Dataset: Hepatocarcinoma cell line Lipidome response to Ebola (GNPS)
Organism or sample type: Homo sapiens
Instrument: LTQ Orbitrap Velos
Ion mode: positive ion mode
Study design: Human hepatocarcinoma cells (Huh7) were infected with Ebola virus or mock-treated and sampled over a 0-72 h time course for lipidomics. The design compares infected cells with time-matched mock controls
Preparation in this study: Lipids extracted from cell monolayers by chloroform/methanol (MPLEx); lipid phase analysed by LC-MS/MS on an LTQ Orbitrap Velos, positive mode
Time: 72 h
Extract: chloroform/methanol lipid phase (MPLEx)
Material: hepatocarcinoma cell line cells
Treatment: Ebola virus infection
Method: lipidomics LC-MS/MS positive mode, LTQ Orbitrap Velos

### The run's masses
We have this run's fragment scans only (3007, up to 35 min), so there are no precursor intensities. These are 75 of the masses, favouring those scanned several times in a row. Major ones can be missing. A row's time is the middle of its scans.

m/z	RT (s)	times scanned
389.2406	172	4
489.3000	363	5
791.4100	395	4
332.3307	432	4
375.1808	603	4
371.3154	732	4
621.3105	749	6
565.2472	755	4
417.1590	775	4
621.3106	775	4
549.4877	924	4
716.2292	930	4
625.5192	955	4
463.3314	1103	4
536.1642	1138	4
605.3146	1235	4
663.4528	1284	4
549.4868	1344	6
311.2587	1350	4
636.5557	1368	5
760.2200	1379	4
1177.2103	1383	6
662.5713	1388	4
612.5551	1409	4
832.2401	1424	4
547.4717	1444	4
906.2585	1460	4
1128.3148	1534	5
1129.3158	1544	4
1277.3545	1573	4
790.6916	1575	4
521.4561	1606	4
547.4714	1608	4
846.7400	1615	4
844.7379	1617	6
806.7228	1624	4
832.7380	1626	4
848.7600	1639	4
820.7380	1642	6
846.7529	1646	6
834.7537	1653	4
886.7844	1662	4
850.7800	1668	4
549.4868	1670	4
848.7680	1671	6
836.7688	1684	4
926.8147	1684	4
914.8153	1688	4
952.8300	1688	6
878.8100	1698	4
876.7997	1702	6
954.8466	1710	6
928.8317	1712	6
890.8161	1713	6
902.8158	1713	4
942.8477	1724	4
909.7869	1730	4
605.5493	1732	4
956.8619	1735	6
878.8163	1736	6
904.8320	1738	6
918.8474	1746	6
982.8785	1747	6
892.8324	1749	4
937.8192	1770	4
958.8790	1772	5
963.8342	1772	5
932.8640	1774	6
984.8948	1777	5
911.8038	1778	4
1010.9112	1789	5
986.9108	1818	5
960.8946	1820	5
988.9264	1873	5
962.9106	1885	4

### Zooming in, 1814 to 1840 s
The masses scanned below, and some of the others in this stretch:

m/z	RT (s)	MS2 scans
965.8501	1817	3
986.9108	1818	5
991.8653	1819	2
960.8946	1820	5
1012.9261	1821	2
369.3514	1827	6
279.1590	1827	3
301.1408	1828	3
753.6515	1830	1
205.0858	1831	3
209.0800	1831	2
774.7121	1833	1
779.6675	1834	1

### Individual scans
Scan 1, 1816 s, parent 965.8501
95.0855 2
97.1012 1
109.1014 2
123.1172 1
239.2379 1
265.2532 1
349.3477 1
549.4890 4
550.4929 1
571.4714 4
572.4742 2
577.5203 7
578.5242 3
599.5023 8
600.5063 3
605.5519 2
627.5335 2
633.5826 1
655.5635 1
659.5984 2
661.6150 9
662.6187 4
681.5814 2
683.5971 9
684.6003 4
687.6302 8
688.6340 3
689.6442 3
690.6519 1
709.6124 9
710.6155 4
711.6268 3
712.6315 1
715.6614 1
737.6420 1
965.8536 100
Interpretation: Tentative composition C61H114NaO6+.
Assigned peaks: m/z 965.8536 C61H114NaO6+ (precursor); m/z 737.6420 C47H86NaO4+; m/z 715.6614 C47H87O4+; m/z 709.6124 C45H82NaO4+; m/z 687.6302 C45H83O4+; m/z 681.5814 C43H78NaO4+; m/z 661.6150 C43H81O4+; m/z 655.5635 C41H76NaO4+; m/z 605.5519 C39H73O4+; m/z 577.5203 C37H69O4+; m/z 549.4890 C35H65O4+; m/z 349.3477 C24H45O+; m/z 265.2532 C18H33O+; m/z 239.2379 C16H31O+; m/z 123.1172 C9H15+; m/z 109.1014 C8H13+; m/z 97.1012 C7H13+; m/z 95.0855 C7H11+

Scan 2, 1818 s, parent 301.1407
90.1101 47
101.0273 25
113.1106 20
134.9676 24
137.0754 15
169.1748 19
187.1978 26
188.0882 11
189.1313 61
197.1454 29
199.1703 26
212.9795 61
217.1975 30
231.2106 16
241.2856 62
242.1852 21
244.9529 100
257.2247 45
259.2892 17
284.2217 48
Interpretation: Ion formula C16H22NaO4+; adduct and structure open. This ion alone may not settle the call.

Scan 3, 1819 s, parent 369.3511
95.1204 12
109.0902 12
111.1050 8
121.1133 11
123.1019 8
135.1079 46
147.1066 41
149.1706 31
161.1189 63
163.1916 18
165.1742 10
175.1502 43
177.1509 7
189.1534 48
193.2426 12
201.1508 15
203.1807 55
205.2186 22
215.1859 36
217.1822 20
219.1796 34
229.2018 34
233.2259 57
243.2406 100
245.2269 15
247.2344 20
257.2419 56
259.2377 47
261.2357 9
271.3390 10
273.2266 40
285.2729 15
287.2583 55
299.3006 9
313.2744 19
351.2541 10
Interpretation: Ion formula C27H45+; adduct and structure open. This scan alone may not settle the call. Some main peaks are unassigned, so the spectrum may be mixed.

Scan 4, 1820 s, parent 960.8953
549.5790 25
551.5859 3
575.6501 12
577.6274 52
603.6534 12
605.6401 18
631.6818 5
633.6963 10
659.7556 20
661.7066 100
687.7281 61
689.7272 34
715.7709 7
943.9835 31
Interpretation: Tentative composition C61H118NO6+.

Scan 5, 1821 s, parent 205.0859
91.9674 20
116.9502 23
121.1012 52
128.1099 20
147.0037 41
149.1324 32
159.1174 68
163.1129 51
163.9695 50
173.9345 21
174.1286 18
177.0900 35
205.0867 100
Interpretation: Tentative composition C12H13O3+. This scan alone may not settle the call.

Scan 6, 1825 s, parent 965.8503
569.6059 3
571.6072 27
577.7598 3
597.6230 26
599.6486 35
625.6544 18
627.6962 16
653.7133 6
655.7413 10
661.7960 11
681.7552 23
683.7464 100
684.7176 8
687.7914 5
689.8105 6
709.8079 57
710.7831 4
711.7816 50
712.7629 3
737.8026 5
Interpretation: Ion formula C61H114NaO6+; adduct and structure open. This scan alone may not settle the call.

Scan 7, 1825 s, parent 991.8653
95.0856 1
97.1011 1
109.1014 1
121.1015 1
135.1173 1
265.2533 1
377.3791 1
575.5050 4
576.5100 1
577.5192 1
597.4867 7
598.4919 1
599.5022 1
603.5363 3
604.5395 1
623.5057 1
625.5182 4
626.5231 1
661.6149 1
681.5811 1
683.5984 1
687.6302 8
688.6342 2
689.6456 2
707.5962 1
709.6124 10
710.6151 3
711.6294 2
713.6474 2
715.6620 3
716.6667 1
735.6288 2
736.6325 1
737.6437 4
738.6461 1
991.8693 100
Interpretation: Tentative composition C63H116NaO6+.
Assigned peaks: m/z 991.8693 C63H116NaO6+ (precursor); m/z 735.6288 C47H84NaO4+; m/z 715.6620 C47H87O4+; m/z 713.6474 C47H85O4+; m/z 707.5962 C45H80NaO4+; m/z 689.6456 C45H85O4+; m/z 687.6302 C45H83O4+; m/z 661.6149 C43H81O4+; m/z 603.5363 C39H71O4+; m/z 575.5050 C37H67O4+; m/z 377.3791 C26H49O+; m/z 265.2533 C18H33O+; m/z 135.1173 C10H15+; m/z 121.1015 C9H13+; m/z 109.1014 C8H13+; m/z 97.1011 C7H13+; m/z 95.0856 C7H11+

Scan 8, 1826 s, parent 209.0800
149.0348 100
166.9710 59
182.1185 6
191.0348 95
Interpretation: Tentative composition C11H13O4+. This scan alone may not settle the call. Some main peaks are unassigned, so the spectrum may be mixed.

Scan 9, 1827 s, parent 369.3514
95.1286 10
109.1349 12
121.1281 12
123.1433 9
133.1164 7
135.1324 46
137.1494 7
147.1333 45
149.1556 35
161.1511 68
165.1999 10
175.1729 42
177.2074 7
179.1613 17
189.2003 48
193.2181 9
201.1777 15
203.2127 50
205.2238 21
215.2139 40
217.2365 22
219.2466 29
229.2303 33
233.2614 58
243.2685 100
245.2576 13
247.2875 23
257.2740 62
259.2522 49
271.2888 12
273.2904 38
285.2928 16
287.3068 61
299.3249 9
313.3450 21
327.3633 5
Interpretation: Ion formula C27H45+; adduct and structure open. This scan alone may not settle the call. Some main peaks are unassigned, so the spectrum may be mixed.

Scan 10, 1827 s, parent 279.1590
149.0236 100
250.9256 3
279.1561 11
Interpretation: Tentatively Dibutyl phthalate, CCCCOC(=O)c1ccccc1C(=O)OCCCC or a related isomer (C16H22O4, [M+H]+). Estimated probability 0.51.
Assigned peaks: m/z 149.0236 C8H5O3+

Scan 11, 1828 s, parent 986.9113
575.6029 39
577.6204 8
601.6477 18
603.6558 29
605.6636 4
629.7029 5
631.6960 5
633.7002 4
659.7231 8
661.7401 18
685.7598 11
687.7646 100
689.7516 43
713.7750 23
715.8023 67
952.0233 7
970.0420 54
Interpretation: Tentative composition C63H120NO6+. This scan alone may not settle the call.

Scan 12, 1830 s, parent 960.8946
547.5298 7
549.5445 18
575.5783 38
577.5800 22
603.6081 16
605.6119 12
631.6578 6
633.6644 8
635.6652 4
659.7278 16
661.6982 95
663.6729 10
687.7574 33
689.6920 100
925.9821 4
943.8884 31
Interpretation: Tentative composition C61H118NO6+.

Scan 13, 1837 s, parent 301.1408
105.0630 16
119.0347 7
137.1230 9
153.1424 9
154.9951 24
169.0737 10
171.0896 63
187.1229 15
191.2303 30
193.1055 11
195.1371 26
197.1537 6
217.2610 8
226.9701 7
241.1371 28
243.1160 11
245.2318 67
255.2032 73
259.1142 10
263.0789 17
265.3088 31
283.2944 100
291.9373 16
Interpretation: Tentative composition C16H22NaO4+. This scan alone may not settle the call.

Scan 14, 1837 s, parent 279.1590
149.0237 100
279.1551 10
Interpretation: Likely formula C16H22O4 ([M+H]+, ion C16H23O4+). Estimated probability 0.77. Likely class: Benzene and substituted derivatives.
Assigned peaks: m/z 149.0237 C8H5O3+
Structure candidates for C16H22O4 [M+H]+, most likely first: 0.27 Dibutyl phthalate, CCCCOC(=O)c1ccccc1C(=O)OCCCC; 0.07 Diisobutyl phthalate, CC(C)COC(=O)c1ccccc1C(=O)OCC(C)C; 0.07 Octyl hydrogen phthalate, CCCCCCCCOC(=O)c1ccccc1C(=O)O; 0.59 something else

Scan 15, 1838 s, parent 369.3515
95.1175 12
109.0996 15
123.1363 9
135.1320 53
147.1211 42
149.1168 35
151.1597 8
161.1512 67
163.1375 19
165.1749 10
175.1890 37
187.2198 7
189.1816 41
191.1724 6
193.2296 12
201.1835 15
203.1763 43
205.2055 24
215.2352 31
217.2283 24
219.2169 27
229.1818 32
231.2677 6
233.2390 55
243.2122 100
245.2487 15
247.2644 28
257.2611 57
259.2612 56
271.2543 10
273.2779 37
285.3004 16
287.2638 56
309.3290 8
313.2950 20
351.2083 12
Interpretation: Tentative composition C27H45+. Some main peaks are unassigned, so the spectrum may be mixed.

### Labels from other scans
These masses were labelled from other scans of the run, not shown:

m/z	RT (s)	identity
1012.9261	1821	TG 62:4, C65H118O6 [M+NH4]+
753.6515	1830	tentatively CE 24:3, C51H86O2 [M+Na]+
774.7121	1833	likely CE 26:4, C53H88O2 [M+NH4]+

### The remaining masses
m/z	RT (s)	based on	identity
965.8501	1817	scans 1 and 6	tentatively C61H114NaO6+
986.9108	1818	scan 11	tentatively C63H120NO6+
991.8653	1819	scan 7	tentatively C63H116NaO6+
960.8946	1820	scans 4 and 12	tentatively C61H118NO6+
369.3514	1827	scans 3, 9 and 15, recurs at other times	probably C27H45+ (the spectrum may be mixed) (perhaps background, or a peak's tail)
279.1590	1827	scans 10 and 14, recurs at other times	tentatively Dibutyl phthalate or an isomer, C16H22O4 [M+H]+, usually a lab contaminant (perhaps background, or a peak's tail)
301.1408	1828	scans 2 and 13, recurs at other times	probably C16H22NaO4+ (perhaps background, or a peak's tail)
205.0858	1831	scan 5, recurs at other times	tentatively C12H13O3+ (perhaps background, or a peak's tail)
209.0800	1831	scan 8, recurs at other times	tentatively C11H13O4+ (the spectrum may be mixed) (perhaps background, or a peak's tail)
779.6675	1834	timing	probably [M+Na]+ of the molecule that gives 774.7121 (likely CE 26:4)

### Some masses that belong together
- At 1833 s, 2 masses probably come from one molecule, likely CE 26:4 (C53H88O2): 774.7121 [M+NH4]+ and 779.6675 [M+Na]+.